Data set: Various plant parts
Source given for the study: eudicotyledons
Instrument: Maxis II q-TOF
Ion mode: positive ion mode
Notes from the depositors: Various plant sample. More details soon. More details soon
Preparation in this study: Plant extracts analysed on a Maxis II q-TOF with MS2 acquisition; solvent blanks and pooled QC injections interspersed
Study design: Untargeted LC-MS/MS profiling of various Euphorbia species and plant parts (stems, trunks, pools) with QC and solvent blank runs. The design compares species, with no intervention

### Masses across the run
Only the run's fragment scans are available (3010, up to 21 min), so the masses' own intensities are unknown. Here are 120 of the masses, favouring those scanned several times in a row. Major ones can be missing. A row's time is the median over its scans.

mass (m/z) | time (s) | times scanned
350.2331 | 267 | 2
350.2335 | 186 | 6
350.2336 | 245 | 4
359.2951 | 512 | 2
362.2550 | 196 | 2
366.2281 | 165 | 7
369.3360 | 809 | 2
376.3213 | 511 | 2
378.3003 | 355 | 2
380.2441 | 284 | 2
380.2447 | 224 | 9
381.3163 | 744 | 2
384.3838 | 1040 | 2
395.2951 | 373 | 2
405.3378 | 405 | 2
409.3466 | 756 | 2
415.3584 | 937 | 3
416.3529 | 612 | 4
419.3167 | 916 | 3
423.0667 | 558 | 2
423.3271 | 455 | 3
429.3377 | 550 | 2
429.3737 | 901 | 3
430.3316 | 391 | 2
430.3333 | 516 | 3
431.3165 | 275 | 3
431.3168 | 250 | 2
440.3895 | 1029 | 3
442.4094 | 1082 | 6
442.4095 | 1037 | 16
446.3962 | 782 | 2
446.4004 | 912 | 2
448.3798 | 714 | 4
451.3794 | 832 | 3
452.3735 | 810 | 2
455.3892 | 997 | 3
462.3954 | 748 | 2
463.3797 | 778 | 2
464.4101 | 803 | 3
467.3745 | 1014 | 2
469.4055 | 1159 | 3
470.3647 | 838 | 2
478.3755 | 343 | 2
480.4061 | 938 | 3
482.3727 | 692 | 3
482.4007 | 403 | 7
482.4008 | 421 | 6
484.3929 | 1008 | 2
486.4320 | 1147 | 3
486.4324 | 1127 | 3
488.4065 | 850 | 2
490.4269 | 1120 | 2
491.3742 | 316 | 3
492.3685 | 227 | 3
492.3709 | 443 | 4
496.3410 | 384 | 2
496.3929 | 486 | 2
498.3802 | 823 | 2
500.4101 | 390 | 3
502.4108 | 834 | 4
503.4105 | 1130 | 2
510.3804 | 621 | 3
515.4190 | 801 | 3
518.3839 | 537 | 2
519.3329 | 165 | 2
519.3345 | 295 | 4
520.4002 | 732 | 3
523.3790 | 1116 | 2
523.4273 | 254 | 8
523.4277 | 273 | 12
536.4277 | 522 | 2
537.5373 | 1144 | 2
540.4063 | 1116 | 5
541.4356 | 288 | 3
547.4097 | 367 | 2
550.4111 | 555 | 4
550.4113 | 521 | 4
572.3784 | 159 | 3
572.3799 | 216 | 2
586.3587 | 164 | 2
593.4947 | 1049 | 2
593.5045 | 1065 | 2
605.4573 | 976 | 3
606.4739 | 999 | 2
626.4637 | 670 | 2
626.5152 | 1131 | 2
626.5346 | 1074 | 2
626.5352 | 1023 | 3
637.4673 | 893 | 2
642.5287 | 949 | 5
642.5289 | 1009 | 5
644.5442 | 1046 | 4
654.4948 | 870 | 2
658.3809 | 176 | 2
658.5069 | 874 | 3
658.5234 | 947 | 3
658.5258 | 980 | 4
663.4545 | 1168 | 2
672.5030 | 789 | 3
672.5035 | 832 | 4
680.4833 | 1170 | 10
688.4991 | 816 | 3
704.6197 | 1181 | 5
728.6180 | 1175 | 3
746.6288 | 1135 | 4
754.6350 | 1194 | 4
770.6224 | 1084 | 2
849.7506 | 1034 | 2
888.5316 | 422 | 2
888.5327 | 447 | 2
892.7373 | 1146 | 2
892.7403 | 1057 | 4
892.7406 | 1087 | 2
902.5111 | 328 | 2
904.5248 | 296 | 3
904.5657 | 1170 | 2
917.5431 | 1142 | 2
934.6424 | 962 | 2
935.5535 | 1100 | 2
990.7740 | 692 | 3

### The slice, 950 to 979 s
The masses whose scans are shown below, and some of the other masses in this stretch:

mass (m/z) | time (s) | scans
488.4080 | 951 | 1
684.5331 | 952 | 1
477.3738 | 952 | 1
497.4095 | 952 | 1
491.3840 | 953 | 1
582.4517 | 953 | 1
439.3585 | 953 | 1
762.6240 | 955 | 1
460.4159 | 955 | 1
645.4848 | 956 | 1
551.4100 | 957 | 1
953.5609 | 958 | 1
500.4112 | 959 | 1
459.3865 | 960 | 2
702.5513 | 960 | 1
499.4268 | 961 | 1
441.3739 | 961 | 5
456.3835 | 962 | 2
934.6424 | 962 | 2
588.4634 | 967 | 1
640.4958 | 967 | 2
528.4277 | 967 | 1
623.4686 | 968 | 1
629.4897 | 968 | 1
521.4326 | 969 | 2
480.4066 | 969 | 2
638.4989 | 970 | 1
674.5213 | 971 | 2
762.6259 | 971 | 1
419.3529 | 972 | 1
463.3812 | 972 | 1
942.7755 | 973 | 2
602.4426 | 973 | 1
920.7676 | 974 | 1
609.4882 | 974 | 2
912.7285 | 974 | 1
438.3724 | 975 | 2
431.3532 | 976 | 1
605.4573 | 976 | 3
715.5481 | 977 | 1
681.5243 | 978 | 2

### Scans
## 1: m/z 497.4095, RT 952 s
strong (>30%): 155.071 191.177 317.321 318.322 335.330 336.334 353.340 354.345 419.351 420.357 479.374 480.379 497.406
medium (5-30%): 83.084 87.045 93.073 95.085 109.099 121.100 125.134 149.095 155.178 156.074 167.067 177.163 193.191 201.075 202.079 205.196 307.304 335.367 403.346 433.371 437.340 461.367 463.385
By mass alone: 155.071 C8H11O3+, 95.085 C7H11+, 87.045 C4H7O2+.

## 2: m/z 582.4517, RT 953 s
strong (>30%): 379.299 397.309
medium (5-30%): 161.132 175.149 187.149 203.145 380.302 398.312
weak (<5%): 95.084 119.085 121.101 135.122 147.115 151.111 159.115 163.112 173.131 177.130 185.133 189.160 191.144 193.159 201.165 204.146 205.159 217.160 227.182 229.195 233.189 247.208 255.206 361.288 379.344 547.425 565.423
Ion formula probably C37H60NO4+.
Fragment ions:
  m/z 173.131 C13H17+
  m/z 361.288 C27H37+
  m/z 379.299 C27H39O+
  m/z 397.309 C27H41O2+
  m/z 565.423 C37H57O4+

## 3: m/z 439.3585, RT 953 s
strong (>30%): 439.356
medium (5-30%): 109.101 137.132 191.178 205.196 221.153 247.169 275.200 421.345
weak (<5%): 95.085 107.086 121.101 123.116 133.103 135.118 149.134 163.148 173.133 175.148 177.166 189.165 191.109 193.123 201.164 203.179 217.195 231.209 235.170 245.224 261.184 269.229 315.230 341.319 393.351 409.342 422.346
Ion formula C30H47O2+; adduct and structure open. Class: Prenol lipids.
Fragment ions:
  m/z 95.085 C7H11+
  m/z 107.086 C8H11+
  m/z 109.101 C8H13+
  m/z 137.132 C10H17+
  m/z 173.133 C13H17+
  m/z 191.178 C14H23+
  m/z 193.123 C12H17O2+
  m/z 201.164 C15H21+
  m/z 203.179 C15H23+
  m/z 205.196 C15H25+
  m/z 217.195 C16H25+
  m/z 221.153 C14H21O2+
  m/z 235.170 C15H23O2+
  m/z 247.169 C16H23O2+
  m/z 261.184 C17H25O2+
  m/z 275.200 C18H27O2+
  m/z 315.230 C21H31O2+
  m/z 341.319 C25H41+
  m/z 393.351 C29H45+
  m/z 421.345 C30H45O+
  m/z 439.356 C30H47O2+ precursor

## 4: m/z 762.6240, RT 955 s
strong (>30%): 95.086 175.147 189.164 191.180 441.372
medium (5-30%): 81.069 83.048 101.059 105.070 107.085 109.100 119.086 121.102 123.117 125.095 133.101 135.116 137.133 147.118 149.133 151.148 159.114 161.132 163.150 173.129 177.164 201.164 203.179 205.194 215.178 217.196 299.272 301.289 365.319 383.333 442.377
By mass alone: 151.148 C11H19+, 137.133 C10H17+, 119.086 C9H11+, 109.100 C8H13+, 107.085 C8H11+, 105.070 C8H9+, 95.086 C7H11+, 81.069 C6H9+.

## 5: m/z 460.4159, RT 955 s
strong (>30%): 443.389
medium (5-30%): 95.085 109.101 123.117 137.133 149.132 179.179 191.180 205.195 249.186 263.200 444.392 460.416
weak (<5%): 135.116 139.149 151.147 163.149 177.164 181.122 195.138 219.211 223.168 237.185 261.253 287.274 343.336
Ion formula C30H54NO2+; adduct and structure open.
Fragment ions:
  m/z 95.085 C7H11+
  m/z 109.101 C8H13+
  m/z 137.133 C10H17+
  m/z 179.179 C13H23+
  m/z 191.180 C14H23+
  m/z 195.138 C12H19O2+
  m/z 205.195 C15H25+
  m/z 219.211 C16H27+
  m/z 249.186 C16H25O2+
  m/z 263.200 C17H27O2+
  m/z 443.389 C30H51O2+
  m/z 460.416 C30H54NO2+ precursor

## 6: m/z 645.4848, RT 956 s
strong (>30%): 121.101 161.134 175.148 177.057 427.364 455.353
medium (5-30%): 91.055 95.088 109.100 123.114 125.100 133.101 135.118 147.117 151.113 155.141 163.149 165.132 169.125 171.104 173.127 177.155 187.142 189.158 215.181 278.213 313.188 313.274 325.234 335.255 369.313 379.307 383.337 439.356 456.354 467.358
Ion formula probably C38H65N2O6+.
Fragment ions:
  m/z 91.055 C7H7+
  m/z 171.104 C12H13N+•
  m/z 177.057 C13H7N+•
  m/z 313.188 C16H27NO5+•
  m/z 313.274 C19H37O3+
  m/z 325.234 C14H33N2O6+
  m/z 335.255 C16H35N2O5+
  m/z 369.313 C21H41N2O3+
  m/z 379.307 C20H43O6+
  m/z 439.356 C30H47O2+
  m/z 455.353 C30H47O3+

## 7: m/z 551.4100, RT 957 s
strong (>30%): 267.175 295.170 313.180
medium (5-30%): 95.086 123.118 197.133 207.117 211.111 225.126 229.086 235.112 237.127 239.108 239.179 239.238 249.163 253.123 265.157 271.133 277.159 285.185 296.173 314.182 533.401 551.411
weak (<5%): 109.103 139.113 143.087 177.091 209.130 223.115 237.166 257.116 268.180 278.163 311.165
Ion formula probably C36H55O4+.
Fragment ions:
  m/z 95.086 C7H11+
  m/z 197.133 C15H17+
  m/z 207.117 C16H15+
  m/z 211.111 C15H15O+
  m/z 229.086 C14H13O3+
  m/z 235.112 C17H15O+
  m/z 237.127 C17H17O+
  m/z 239.108 C16H15O2+
  m/z 239.179 C18H23+
  m/z 239.238 C16H31O+
  m/z 249.163 C19H21+
  m/z 253.123 C17H17O2+
  m/z 265.157 C19H21O+
  m/z 267.175 C19H23O+
  m/z 271.133 C17H19O3+
  m/z 277.159 C20H21O+
  m/z 285.185 C19H25O2+
  m/z 295.170 C20H23O2+
  m/z 313.180 C20H25O3+
  m/z 533.401 C36H53O3+
  m/z 551.411 C36H55O4+ precursor

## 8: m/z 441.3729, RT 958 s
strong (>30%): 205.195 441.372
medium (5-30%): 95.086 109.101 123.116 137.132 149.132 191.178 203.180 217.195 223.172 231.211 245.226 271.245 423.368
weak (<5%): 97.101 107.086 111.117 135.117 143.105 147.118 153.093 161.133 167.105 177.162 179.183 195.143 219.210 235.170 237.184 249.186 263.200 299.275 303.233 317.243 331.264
Ion formula C30H49O2+; adduct and structure open.
Fragment ions:
  m/z 95.086 C7H11+
  m/z 97.101 C7H13+
  m/z 107.086 C8H11+
  m/z 109.101 C8H13+
  m/z 111.117 C8H15+
  m/z 137.132 C10H17+
  m/z 203.180 C15H23+
  m/z 205.195 C15H25+
  m/z 217.195 C16H25+
  m/z 219.210 C16H27+
  m/z 231.211 C17H27+
  m/z 235.170 C15H23O2+
  m/z 237.184 C15H25O2+
  m/z 245.226 C18H29+
  m/z 249.186 C16H25O2+
  m/z 263.200 C17H27O2+
  m/z 303.233 C20H31O2+
  m/z 331.264 C22H35O2+
  m/z 441.372 C30H49O2+ precursor

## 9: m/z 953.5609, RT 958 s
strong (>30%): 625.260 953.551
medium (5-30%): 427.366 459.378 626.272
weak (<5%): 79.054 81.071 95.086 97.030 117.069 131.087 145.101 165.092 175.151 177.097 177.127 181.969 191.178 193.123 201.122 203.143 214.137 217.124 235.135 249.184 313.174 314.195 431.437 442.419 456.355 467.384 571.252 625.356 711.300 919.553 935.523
By mass alone: 165.092 C10H13O2+, 145.101 C11H13+, 95.086 C7H11+, 79.054 C6H7+.

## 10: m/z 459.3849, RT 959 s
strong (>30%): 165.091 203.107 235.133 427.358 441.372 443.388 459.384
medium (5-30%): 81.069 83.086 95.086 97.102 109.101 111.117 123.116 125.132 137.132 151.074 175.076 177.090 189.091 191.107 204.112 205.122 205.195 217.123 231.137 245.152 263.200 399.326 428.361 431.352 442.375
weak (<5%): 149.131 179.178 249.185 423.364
Level 4: C30H51O3+.
Fragment ions:
  m/z 81.069 C6H9+
  m/z 83.086 C6H11+
  m/z 95.086 C7H11+
  m/z 109.101 C8H13+
  m/z 111.117 C8H15+
  m/z 125.132 C9H17+
  m/z 137.132 C10H17+
  m/z 151.074 C9H11O2+
  m/z 165.091 C10H13O2+
  m/z 175.076 C11H11O2+
  m/z 177.090 C11H13O2+
  m/z 189.091 C12H13O2+
  m/z 191.107 C12H15O2+
  m/z 203.107 C13H15O2+
  m/z 205.122 C13H17O2+
  m/z 205.195 C15H25+
  m/z 217.123 C14H17O2+
  m/z 231.137 C15H19O2+
  m/z 235.133 C14H19O3+
  m/z 245.152 C16H21O2+
  m/z 249.185 C16H25O2+
  m/z 263.200 C17H27O2+
  m/z 399.326 C27H43O2+
  m/z 423.364 C30H47O+
  m/z 427.358 C29H47O2+
  m/z 431.352 C28H47O3+
  m/z 441.372 C30H49O2+
  m/z 459.384 C30H51O3+ precursor

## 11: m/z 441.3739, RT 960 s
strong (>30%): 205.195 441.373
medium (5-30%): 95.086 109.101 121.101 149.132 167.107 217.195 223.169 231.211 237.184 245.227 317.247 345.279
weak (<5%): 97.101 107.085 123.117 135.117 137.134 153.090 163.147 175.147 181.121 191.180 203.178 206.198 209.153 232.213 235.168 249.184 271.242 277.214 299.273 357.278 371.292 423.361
Ion formula C30H49O2+; adduct and structure open.
Fragment ions:
  m/z 95.086 C7H11+
  m/z 97.101 C7H13+
  m/z 107.085 C8H11+
  m/z 109.101 C8H13+
  m/z 153.090 C9H13O2+
  m/z 167.107 C10H15O2+
  m/z 181.121 C11H17O2+
  m/z 191.180 C14H23+
  m/z 203.178 C15H23+
  m/z 205.195 C15H25+
  m/z 209.153 C13H21O2+
  m/z 217.195 C16H25+
  m/z 223.169 C14H23O2+
  m/z 231.211 C17H27+
  m/z 235.168 C15H23O2+
  m/z 237.184 C15H25O2+
  m/z 245.227 C18H29+
  m/z 249.184 C16H25O2+
  m/z 271.242 C20H31+
  m/z 299.273 C22H35+
  m/z 317.247 C21H33O2+
  m/z 345.279 C23H37O2+
  m/z 357.278 C24H37O2+
  m/z 423.361 C30H47O+
  m/z 441.373 C30H49O2+ precursor

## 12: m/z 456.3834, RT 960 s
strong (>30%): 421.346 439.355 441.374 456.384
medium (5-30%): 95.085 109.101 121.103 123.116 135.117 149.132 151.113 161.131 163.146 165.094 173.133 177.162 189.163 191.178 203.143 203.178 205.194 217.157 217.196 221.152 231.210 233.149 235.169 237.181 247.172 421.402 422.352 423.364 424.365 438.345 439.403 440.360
Ion formula C30H50NO2+; adduct and structure open.
Fragment ions:
  m/z 95.085 C7H11+
  m/z 109.101 C8H13+
  m/z 151.113 C10H15O+
  m/z 173.133 C13H17+
  m/z 189.163 C14H21+
  m/z 191.178 C14H23+
  m/z 203.143 C14H19O+
  m/z 205.194 C15H25+
  m/z 217.196 C16H25+
  m/z 221.152 C14H21O2+
  m/z 231.210 C17H27+
  m/z 235.169 C15H23O2+
  m/z 421.346 C30H45O+
  m/z 439.355 C30H47O2+
  m/z 456.384 C30H50NO2+ precursor

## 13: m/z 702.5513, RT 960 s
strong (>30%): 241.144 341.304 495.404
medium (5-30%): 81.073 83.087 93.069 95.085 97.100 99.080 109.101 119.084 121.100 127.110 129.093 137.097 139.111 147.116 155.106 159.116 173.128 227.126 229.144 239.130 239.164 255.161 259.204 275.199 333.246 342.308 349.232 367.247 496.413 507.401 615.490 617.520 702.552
Ion formula probably C39H76NO9+.
Fragment ions:
  m/z 93.069 C7H9+
  m/z 95.085 C7H11+
  m/z 97.100 C7H13+
  m/z 99.080 C6H11O+
  m/z 109.101 C8H13+
  m/z 137.097 C9H13O+
  m/z 155.106 C9H15O2+
  m/z 229.144 C12H21O4+
  m/z 239.164 C14H23O3+
  m/z 241.144 C13H21O4+
  m/z 255.161 C17H21NO+•
  m/z 275.199 C18H27O2+
  m/z 341.304 C21H41O3+
  m/z 367.247 C21H35O5+
  m/z 495.404 C30H55O5+
  m/z 702.552 C39H76NO9+ precursor

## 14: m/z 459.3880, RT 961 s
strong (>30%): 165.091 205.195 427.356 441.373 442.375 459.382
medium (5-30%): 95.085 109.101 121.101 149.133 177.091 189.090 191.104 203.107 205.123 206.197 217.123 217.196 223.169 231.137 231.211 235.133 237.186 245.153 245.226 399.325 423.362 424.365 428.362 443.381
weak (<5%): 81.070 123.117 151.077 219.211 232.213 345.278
By mass alone: 109.101 C8H13+, 95.085 C7H11+.

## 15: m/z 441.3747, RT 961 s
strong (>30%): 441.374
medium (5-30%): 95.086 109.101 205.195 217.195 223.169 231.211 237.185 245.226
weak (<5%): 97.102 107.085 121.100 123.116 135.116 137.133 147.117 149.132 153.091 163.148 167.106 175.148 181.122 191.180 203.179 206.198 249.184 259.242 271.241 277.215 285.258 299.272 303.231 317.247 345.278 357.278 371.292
Ion formula C30H49O2+; adduct and structure open.
Fragment ions:
  m/z 95.086 C7H11+
  m/z 97.102 C7H13+
  m/z 107.085 C8H11+
  m/z 109.101 C8H13+
  m/z 137.133 C10H17+
  m/z 153.091 C9H13O2+
  m/z 167.106 C10H15O2+
  m/z 181.122 C11H17O2+
  m/z 191.180 C14H23+
  m/z 203.179 C15H23+
  m/z 205.195 C15H25+
  m/z 217.195 C16H25+
  m/z 223.169 C14H23O2+
  m/z 231.211 C17H27+
  m/z 237.185 C15H25O2+
  m/z 245.226 C18H29+
  m/z 249.184 C16H25O2+
  m/z 259.242 C19H31+
  m/z 271.241 C20H31+
  m/z 277.215 C18H29O2+
  m/z 285.258 C21H33+
  m/z 299.272 C22H35+
  m/z 303.231 C20H31O2+
  m/z 317.247 C21H33O2+
  m/z 345.278 C23H37O2+
  m/z 357.278 C24H37O2+
  m/z 371.292 C25H39O2+
  m/z 441.374 C30H49O2+ precursor

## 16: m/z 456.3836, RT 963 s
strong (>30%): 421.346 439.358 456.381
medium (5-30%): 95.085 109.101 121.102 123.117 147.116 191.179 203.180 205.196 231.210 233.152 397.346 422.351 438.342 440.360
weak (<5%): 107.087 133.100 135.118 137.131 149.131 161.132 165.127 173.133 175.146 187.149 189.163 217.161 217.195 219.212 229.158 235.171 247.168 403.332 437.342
Ion formula C30H50NO2+; adduct and structure open.
Fragment ions:
  m/z 95.085 C7H11+
  m/z 109.101 C8H13+
  m/z 191.179 C14H23+
  m/z 203.180 C15H23+
  m/z 205.196 C15H25+
  m/z 217.195 C16H25+
  m/z 231.210 C17H27+
  m/z 247.168 C16H23O2+
  m/z 397.346 C28H45O+
  m/z 421.346 C30H45O+
  m/z 439.358 C30H47O2+
  m/z 456.381 C30H50NO2+ precursor

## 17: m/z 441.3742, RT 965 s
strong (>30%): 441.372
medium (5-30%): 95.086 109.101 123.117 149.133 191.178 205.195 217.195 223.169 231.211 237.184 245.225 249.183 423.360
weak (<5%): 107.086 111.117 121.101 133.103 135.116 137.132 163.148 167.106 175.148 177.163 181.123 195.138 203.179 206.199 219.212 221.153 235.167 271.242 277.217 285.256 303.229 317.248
Ion formula C30H49O2+; adduct and structure open.
Fragment ions:
  m/z 95.086 C7H11+
  m/z 107.086 C8H11+
  m/z 109.101 C8H13+
  m/z 111.117 C8H15+
  m/z 137.132 C10H17+
  m/z 167.106 C10H15O2+
  m/z 177.163 C13H21+
  m/z 181.123 C11H17O2+
  m/z 195.138 C12H19O2+
  m/z 203.179 C15H23+
  m/z 205.195 C15H25+
  m/z 217.195 C16H25+
  m/z 221.153 C14H21O2+
  m/z 223.169 C14H23O2+
  m/z 231.211 C17H27+
  m/z 237.184 C15H25O2+
  m/z 245.225 C18H29+
  m/z 271.242 C20H31+
  m/z 277.217 C18H29O2+
  m/z 285.256 C21H33+
  m/z 317.248 C21H33O2+
  m/z 423.360 C30H47O+
  m/z 441.372 C30H49O2+ precursor

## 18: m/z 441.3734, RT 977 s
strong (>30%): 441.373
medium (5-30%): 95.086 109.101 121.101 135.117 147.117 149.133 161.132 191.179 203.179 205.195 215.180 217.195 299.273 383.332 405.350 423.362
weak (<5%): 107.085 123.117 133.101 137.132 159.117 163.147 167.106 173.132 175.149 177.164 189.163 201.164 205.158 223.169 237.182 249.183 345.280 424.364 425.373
Ion formula C30H49O2+; adduct and structure open.
Fragment ions:
  m/z 95.086 C7H11+
  m/z 107.085 C8H11+
  m/z 109.101 C8H13+
  m/z 137.132 C10H17+
  m/z 159.117 C12H15+
  m/z 167.106 C10H15O2+
  m/z 173.132 C13H17+
  m/z 177.164 C13H21+
  m/z 189.163 C14H21+
  m/z 191.179 C14H23+
  m/z 201.164 C15H21+
  m/z 203.179 C15H23+
  m/z 205.158 C14H21O+
  m/z 205.195 C15H25+
  m/z 215.180 C16H23+
  m/z 217.195 C16H25+
  m/z 223.169 C14H23O2+
  m/z 299.273 C22H35+
  m/z 345.280 C23H37O2+
  m/z 383.332 C27H43O+
  m/z 405.350 C30H45+
  m/z 423.362 C30H47O+
  m/z 441.373 C30H49O2+ precursor

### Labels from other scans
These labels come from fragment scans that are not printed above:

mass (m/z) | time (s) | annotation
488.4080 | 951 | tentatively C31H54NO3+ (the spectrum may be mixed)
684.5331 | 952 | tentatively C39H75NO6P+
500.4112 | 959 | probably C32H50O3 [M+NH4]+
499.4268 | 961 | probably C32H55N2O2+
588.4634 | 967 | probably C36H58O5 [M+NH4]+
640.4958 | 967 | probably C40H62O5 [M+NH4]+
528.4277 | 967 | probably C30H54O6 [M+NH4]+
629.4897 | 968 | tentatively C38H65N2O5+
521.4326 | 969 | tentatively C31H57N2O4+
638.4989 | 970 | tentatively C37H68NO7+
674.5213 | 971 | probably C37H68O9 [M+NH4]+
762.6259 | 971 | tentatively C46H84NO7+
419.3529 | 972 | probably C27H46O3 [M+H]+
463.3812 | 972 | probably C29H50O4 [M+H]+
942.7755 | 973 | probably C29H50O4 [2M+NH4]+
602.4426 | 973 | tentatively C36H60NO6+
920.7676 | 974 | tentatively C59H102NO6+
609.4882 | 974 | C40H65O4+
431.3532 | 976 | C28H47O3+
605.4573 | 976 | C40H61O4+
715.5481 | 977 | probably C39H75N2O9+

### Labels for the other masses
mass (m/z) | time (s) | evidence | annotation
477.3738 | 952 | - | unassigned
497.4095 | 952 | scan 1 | unassigned
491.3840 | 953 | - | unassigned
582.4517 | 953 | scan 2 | tentatively C37H60NO4+
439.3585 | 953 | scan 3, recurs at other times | C30H47O2+ (perhaps background, or a peak's tail)
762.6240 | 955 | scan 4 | unassigned
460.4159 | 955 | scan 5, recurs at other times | C30H54NO2+ (perhaps background, or a peak's tail)
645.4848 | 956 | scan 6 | tentatively C38H65N2O6+
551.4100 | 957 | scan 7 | tentatively C36H55O4+
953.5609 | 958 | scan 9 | unassigned
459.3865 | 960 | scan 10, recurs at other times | C30H51O3+ (perhaps background, or a peak's tail)
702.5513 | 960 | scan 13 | tentatively C39H76NO9+
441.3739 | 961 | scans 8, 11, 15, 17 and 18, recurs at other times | C30H49O2+ (perhaps background, or a peak's tail)
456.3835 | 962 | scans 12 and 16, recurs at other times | C30H50NO2+ (perhaps background, or a peak's tail)
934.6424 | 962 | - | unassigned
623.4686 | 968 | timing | probably [M+H]+ of the molecule that gives 640.4958 (C40H62O5)
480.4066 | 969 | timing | probably [M+NH4]+ of the molecule that gives 463.3812 (C29H50O4)
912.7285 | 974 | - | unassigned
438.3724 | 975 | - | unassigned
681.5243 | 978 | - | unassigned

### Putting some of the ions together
- At 967 s, 2 masses probably come from one molecule, C40H62O5: 640.4958 [M+NH4]+ and 623.4686 [M+H]+.
- At 972 s, 2 masses probably come from one molecule, C29H50O4: 463.3812 [M+H]+ and 480.4066 [M+NH4]+.